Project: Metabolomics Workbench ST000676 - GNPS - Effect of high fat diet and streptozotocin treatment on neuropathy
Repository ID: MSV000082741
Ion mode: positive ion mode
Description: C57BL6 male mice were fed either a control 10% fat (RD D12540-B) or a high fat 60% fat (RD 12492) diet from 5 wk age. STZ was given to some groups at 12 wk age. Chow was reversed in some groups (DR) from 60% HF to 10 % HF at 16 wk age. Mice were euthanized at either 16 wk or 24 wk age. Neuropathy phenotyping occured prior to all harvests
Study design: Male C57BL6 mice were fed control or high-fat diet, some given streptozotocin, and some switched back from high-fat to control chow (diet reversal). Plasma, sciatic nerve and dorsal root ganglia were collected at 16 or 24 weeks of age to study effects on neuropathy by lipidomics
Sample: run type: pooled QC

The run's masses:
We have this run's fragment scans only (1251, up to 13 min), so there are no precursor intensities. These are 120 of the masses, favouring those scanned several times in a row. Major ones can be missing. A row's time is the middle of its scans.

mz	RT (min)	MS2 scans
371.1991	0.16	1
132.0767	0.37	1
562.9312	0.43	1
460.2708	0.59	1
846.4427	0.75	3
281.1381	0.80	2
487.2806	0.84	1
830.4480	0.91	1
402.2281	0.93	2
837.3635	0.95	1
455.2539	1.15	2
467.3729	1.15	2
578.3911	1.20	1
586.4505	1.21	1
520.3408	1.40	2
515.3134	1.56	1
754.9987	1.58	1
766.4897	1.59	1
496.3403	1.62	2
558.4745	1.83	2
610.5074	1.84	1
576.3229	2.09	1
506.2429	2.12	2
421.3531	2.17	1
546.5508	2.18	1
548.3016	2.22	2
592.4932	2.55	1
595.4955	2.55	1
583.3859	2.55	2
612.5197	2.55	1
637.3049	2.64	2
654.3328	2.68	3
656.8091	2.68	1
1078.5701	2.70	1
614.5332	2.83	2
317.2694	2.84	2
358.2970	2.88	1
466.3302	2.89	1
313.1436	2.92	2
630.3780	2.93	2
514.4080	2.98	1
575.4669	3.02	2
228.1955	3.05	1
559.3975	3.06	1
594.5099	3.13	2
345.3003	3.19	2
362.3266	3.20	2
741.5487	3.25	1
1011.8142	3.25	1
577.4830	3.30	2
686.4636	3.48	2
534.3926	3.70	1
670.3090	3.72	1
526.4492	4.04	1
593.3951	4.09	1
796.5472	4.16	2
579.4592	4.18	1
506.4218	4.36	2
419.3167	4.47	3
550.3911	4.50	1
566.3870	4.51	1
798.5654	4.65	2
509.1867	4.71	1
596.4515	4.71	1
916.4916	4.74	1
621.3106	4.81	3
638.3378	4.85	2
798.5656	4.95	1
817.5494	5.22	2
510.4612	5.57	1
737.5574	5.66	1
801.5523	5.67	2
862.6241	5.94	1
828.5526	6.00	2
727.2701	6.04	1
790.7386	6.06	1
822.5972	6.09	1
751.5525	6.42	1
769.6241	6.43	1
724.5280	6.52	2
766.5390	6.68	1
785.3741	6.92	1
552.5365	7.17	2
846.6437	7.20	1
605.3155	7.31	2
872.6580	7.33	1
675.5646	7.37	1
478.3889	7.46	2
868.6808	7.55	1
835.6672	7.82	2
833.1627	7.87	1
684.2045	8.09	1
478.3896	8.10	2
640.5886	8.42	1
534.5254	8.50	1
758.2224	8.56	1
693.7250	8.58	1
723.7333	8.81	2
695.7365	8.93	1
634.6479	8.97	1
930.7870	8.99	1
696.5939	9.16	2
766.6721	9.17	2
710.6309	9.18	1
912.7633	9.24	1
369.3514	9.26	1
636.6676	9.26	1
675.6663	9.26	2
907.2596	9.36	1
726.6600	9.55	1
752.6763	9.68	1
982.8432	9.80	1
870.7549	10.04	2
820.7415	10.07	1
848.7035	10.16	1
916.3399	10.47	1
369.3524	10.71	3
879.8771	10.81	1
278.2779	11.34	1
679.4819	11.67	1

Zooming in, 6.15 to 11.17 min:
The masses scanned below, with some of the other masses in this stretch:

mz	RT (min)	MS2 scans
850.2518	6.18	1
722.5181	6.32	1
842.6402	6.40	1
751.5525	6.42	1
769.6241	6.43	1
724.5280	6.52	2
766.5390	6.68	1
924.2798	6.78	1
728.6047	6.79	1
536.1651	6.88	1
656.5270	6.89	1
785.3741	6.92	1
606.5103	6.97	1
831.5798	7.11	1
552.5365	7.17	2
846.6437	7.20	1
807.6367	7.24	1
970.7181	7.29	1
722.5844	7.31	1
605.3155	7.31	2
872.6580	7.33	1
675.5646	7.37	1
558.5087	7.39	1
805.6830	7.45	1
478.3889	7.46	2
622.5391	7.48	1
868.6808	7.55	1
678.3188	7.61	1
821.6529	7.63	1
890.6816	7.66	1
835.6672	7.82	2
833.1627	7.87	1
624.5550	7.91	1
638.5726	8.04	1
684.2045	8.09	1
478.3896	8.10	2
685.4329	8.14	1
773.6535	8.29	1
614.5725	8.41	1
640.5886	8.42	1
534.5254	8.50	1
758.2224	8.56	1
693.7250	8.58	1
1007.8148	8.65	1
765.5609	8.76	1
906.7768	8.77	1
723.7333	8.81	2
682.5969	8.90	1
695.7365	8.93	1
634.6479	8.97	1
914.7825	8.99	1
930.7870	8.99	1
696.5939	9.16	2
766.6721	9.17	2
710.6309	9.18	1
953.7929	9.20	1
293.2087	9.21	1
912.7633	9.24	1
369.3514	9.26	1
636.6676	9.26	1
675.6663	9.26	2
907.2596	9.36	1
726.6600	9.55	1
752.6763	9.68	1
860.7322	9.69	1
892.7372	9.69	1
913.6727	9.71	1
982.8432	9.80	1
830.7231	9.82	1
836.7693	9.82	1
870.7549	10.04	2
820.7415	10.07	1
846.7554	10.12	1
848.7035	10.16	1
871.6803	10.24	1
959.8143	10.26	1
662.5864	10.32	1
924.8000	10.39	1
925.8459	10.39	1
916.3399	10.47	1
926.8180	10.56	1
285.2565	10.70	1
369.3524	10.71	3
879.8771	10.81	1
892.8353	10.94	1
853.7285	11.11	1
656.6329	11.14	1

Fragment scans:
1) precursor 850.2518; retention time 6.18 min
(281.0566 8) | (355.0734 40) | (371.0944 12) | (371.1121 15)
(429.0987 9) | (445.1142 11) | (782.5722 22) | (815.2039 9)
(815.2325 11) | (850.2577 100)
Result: Likely siloxane background ion. A better scan would help confirm this.

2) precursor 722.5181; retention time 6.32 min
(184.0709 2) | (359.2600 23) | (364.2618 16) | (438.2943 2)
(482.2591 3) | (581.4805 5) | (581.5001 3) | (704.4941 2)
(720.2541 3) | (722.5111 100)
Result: The ion is C41H73NO7P+. Class: Glycerophospholipids.
Peak assignments:
- m/z 359.2600 C23H35O3+
- m/z 722.5111 precursor

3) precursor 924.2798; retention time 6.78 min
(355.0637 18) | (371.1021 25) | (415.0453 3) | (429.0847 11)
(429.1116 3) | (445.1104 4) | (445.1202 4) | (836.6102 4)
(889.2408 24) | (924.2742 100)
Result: Likely siloxane background ion.

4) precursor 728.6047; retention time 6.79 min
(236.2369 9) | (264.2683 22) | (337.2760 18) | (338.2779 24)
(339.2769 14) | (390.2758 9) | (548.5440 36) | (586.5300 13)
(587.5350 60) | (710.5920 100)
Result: Ion C42H82NO8+, likely [M+H]+ of C42H81NO8; structure open. Class: Sphingolipids.
Peak assignments:
- m/z 236.2369 C16H30N+
- m/z 264.2683 C18H34N+
- m/z 337.2760 C24H35N+•
- m/z 586.5300 C39H70O3+•
- m/z 710.5920 C42H80NO7+ (loss of H2O)

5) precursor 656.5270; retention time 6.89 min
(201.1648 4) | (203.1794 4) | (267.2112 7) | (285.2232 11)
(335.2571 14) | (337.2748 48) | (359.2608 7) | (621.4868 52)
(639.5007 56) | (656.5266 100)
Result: DG 18:2_20:5, C41H66O5, [M+NH4]+; diacylglycerol by its class-specific fragments. Double-bond positions are not determined.
Peak assignments:
- m/z 201.1648 C15H21+
- m/z 203.1794 C15H23+
- m/z 267.2112 C20H27+
- m/z 335.2571 C21H35O3+
- m/z 337.2748 C21H37O3+
- m/z 359.2608 C26H33N+•
- m/z 621.4868 C41H65O4+ (loss of H2O + NH3)
- m/z 639.5007 C41H67O5+ (loss of NH3)
- m/z 656.5266 precursor

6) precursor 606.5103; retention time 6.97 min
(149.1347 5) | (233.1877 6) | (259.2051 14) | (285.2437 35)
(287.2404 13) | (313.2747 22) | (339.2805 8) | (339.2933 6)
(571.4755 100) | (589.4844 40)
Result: Best ion formula, uncertain: C37H68NO5+.
Peak assignments:
- m/z 259.2051 C18H27O+
- m/z 285.2437 C17H33O3+
- m/z 313.2747 C19H37O3+
- m/z 571.4755 C37H63O4+ (loss of H2O + NH3)
- m/z 589.4844 C37H65O5+ (loss of NH3)

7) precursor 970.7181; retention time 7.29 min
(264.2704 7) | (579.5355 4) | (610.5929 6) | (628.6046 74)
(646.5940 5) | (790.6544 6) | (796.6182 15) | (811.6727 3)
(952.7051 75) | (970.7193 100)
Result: Ion C54H100NO13+, likely [M+H]+ of C54H99NO13; structure open. Class: Sphingolipids.
Peak assignments:
- m/z 579.5355 C37H71O4+
- m/z 610.5929 C42H76NO+
- m/z 628.6046 C42H78NO2+
- m/z 790.6544 C48H88NO7+
- m/z 796.6182 C42H86NO12+
- m/z 952.7051 C54H98NO12+ (loss of H2O)
- m/z 970.7193 precursor

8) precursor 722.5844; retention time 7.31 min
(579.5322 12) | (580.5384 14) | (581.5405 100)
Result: Best ion formula, uncertain: C40H83NO7P+. What was isolated is the M+2 isotope of that ion.

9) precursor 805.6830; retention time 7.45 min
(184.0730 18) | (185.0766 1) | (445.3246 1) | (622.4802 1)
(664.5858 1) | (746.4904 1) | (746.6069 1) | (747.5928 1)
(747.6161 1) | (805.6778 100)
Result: Probably SM 40:0;O3, C45H93N2O7P, as [M+H]+.
Peak assignments:
- m/z 184.0730 C5H15NO4P+
- m/z 805.6778 precursor

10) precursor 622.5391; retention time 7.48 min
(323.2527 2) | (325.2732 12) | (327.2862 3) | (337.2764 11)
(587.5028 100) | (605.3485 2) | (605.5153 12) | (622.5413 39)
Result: Best ion formula, uncertain: C38H72NO5+.
Peak assignments:
- m/z 325.2732 C20H37O3+
- m/z 337.2764 C24H35N+•
- m/z 587.5028 C38H67O4+ (loss of H2O + NH3)
- m/z 605.5153 C38H69O5+ (loss of NH3)
- m/z 622.5413 precursor

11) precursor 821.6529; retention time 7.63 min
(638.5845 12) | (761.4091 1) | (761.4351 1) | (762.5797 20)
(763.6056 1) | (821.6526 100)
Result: Ion C46H91N2NaO6P+, likely [M+Na]+ of C46H91N2O6P; structure open. Class: Sphingolipids.
Peak assignments:
- m/z 762.5797 C43H82NNaO6P+ (loss of C3H9N)
- m/z 763.6056 C43H85N2NaO5P+ (loss of C3H6O)
- m/z 821.6526 precursor

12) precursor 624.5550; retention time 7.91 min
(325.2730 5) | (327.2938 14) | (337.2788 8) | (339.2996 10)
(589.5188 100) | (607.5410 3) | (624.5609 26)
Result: Best ion formula, uncertain: C38H74NO5+.
Peak assignments:
- m/z 325.2730 C20H37O3+
- m/z 327.2938 C23H37N+•
- m/z 589.5188 C38H69O4+ (loss of H2O + NH3)
- m/z 624.5609 precursor

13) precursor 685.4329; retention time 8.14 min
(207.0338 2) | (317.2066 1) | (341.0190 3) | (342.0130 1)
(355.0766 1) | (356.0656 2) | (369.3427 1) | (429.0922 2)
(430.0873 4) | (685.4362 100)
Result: Likely siloxane background ion.

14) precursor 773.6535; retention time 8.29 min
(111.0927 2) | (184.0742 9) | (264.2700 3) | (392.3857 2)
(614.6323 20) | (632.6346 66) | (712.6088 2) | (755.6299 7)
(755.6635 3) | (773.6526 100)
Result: The ion is C44H90N2O6P+. Class: Organic phosphoric acids and derivatives.
Peak assignments:
- m/z 184.0742 C5H15NO4P+
- m/z 632.6346 C42H82NO2+
- m/z 773.6526 precursor

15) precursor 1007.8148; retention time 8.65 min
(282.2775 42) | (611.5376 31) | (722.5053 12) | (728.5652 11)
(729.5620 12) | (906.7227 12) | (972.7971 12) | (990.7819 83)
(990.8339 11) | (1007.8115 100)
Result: Best ion formula, uncertain: C59H112N2O8P+.

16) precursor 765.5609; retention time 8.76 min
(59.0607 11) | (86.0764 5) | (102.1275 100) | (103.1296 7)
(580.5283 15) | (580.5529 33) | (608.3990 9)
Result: Fragments with one fitting formula: 102.1275 C6H16N+, 59.0607 C2H7N2+.

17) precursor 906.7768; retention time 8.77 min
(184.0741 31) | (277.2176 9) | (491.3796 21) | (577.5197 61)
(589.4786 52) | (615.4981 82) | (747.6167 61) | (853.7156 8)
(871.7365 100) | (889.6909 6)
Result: Level 4: C55H104NO8+.
Peak assignments:
- m/z 277.2176 C18H29O2+
- m/z 577.5197 C37H69O4+
- m/z 747.6167 C46H83O7+
- m/z 871.7365 C55H99O7+ (loss of H2O + NH3)

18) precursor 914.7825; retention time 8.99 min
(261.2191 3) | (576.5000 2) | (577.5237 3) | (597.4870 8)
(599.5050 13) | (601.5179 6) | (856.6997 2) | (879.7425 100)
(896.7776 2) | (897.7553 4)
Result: Best ion formula, uncertain: C57H104NO7+.
Peak assignments:
- m/z 597.4870 C39H65O4+
- m/z 599.5050 C39H67O4+
- m/z 601.5179 C39H69O4+
- m/z 879.7425 C57H99O6+ (loss of H2O + NH3)

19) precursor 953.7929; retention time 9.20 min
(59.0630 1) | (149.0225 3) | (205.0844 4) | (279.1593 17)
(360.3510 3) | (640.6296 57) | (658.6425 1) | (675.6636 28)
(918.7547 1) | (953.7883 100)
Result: The ion is C59H105N2O7+. Another ion of the same compound would help confirm this.
Peak assignments:
- m/z 149.0225 C8H5O3+
- m/z 279.1593 C16H23O4+
- m/z 640.6296 C43H80N2O+•
- m/z 675.6636 C45H87O3+
- m/z 953.7883 precursor

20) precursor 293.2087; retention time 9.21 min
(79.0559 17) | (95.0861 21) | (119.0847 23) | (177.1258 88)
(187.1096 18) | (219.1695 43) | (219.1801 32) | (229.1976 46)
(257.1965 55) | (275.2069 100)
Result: Fragments with one fitting formula: 119.0847 C9H11+, 95.0861 C7H11+.

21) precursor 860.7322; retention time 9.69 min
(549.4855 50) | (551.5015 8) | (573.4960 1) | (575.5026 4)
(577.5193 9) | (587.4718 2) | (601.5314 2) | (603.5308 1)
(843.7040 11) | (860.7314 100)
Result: Ion C53H98NO7+, likely [M+NH4]+ of C53H94O7; structure open.
Peak assignments:
- m/z 549.4855 C35H65O4+
- m/z 551.5015 C35H67O4+
- m/z 575.5026 C37H67O4+
- m/z 577.5193 C37H69O4+
- m/z 843.7040 C53H95O7+ (loss of NH3)
- m/z 860.7314 precursor

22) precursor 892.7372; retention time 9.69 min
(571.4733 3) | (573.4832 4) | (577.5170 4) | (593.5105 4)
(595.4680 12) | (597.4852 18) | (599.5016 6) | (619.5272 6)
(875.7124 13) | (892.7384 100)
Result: [M+NH4]+ of TG 54:8, C57H94O6 (rule-based lipid annotation). Only the total of carbons and double bonds is known.
Peak assignments:
- m/z 571.4733 C37H63O4+
- m/z 577.5170 C37H69O4+
- m/z 597.4852 C39H65O4+
- m/z 599.5016 C39H67O4+
- m/z 619.5272 C39H71O5+
- m/z 875.7124 C57H95O6+ (loss of NH3)
- m/z 892.7384 precursor

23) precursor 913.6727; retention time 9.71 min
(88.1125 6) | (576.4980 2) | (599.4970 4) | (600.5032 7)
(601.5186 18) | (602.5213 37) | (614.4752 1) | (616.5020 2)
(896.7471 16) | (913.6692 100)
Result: Appears at about the same time as scan 22, and the two masses fit one molecule, C57H94O6, as [M+NH4]+ there and [M+K]+ here. That would make the ion C57H94KO6+.
Peak assignments:
- m/z 599.4970 C41H68K+
- m/z 600.5032 C41H69K+•
- m/z 601.5186 C39H69O4+
- m/z 602.5213 C41H71K+•
- m/z 913.6692 precursor

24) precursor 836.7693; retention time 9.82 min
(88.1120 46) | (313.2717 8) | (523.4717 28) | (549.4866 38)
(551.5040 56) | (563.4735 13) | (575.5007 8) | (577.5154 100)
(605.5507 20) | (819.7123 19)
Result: Formula only (level 4): ion C52H102NO6+; adduct uncertain.
Peak assignments:
- m/z 88.1120 C5H14N+
- m/z 523.4717 C33H63O4+
- m/z 549.4866 C35H65O4+
- m/z 551.5040 C35H67O4+
- m/z 605.5507 C39H73O4+

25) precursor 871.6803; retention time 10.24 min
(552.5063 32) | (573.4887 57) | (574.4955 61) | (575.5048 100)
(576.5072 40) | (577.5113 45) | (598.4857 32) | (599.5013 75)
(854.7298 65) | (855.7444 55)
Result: Best ion formula, uncertain: C55H92NaO6+. This spectrum alone may not be enough to confirm it.
Peak assignments:
- m/z 575.5048 C37H67O4+

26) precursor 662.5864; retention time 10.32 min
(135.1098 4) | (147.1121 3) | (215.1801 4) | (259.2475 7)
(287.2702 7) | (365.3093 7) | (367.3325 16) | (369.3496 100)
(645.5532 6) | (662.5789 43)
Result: Fragments are those of a cholesteryl ester. Mass fits CE 18:4, C45H72O2, as [M+NH4]+. The chain is known only by its carbons and double bonds.
Peak assignments:
- m/z 369.3496 C27H45+

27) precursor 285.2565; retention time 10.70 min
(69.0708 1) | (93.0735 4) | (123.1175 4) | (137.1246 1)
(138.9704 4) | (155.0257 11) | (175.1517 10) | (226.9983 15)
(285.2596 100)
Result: Fragments with one fitting formula: 123.1175 C9H15+, 69.0708 C5H9+.

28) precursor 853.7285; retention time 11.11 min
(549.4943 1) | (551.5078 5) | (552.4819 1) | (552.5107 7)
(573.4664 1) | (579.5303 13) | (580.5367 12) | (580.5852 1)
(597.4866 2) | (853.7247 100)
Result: Best ion formula, uncertain: C53H98NaO6+.
Peak assignments:
- m/z 579.5303 C35H72NaO4+
- m/z 597.4866 C37H66NaO4+
- m/z 853.7247 precursor

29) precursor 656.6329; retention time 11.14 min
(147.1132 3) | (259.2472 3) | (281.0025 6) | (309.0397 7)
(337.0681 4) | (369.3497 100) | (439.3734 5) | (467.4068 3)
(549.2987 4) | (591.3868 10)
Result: Level 3: CE 17:0 | C44H78O2 | [M+NH4]+.
Peak assignments:
- m/z 369.3497 C27H45+

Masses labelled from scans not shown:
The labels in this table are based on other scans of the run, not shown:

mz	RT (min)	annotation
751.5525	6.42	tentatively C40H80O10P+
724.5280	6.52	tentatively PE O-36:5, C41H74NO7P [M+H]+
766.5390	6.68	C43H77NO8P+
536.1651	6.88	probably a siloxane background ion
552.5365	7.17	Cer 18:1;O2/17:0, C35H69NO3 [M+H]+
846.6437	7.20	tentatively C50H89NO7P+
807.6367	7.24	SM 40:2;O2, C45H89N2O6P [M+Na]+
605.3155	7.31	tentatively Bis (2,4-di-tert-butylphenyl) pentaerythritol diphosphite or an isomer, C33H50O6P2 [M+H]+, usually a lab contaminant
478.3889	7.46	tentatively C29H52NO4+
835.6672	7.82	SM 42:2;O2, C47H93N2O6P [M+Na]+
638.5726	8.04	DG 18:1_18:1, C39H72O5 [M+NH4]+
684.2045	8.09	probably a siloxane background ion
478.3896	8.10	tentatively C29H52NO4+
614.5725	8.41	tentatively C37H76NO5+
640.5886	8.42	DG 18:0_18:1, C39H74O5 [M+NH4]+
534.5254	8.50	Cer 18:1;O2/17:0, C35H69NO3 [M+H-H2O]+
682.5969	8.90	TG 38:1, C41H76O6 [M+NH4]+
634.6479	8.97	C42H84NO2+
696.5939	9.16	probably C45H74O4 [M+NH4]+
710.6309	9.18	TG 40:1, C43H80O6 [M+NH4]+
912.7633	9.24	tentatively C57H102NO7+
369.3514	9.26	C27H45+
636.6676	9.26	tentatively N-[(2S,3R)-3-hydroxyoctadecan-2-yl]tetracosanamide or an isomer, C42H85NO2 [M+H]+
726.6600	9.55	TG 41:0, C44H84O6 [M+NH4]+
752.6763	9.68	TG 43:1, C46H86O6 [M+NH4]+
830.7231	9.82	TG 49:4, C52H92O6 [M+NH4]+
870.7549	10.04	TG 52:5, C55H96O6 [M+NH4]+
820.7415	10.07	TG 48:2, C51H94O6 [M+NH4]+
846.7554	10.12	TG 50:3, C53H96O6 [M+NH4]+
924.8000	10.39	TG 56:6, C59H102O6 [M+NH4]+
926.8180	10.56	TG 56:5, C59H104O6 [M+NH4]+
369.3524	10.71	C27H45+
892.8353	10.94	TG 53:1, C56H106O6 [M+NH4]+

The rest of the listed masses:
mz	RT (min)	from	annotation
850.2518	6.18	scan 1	probably a siloxane background ion
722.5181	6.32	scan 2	C41H73NO7P+
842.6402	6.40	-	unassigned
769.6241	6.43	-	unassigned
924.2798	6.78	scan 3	probably a siloxane background ion
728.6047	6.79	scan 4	probably C42H81NO8 [M+H]+
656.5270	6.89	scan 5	DG 18:2_20:5, C41H66O5 [M+NH4]+
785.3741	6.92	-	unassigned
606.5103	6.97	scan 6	tentatively C37H68NO5+
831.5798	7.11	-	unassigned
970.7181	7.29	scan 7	probably C54H99NO13 [M+H]+
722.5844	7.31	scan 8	perhaps an isotope peak of C40H83NO7P+
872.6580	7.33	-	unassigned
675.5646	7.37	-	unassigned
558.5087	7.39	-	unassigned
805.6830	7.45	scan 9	likely SM 40:0;O3, C45H93N2O7P [M+H]+
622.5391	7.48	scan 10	tentatively C38H72NO5+
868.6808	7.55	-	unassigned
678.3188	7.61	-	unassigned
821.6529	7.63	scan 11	probably C46H91N2O6P [M+Na]+
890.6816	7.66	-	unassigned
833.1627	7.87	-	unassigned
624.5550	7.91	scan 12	tentatively C38H74NO5+
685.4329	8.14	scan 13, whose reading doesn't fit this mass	unassigned
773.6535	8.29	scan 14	C44H90N2O6P+
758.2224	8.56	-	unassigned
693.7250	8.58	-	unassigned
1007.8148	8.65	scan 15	tentatively C59H112N2O8P+
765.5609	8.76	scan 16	unassigned
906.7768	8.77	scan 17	C55H104NO8+
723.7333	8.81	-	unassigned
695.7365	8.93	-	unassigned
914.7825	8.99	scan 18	tentatively C57H104NO7+
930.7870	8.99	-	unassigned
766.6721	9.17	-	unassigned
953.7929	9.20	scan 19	probably C59H105N2O7+
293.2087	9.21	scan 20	unassigned
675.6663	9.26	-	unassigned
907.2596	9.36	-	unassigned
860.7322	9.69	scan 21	probably C53H94O7 [M+NH4]+
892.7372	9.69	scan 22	TG 54:8, C57H94O6 [M+NH4]+
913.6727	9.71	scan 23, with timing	probably [M+K]+ of the molecule that gives 892.7372 (TG 54:8)
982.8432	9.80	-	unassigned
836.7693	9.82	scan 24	C52H102NO6+
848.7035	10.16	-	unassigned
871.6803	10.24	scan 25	tentatively C55H92NaO6+
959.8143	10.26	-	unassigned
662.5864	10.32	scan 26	CE 18:4, C45H72O2 [M+NH4]+
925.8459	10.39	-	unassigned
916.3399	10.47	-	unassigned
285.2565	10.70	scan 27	unassigned
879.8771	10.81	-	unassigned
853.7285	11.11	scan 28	tentatively C53H98NaO6+
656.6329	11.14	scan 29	CE 17:0, C44H78O2 [M+NH4]+

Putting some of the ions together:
- At 9.69 min, 2 masses probably come from one molecule, TG 54:8 (C57H94O6): 892.7372 [M+NH4]+ and 913.6727 [M+K]+.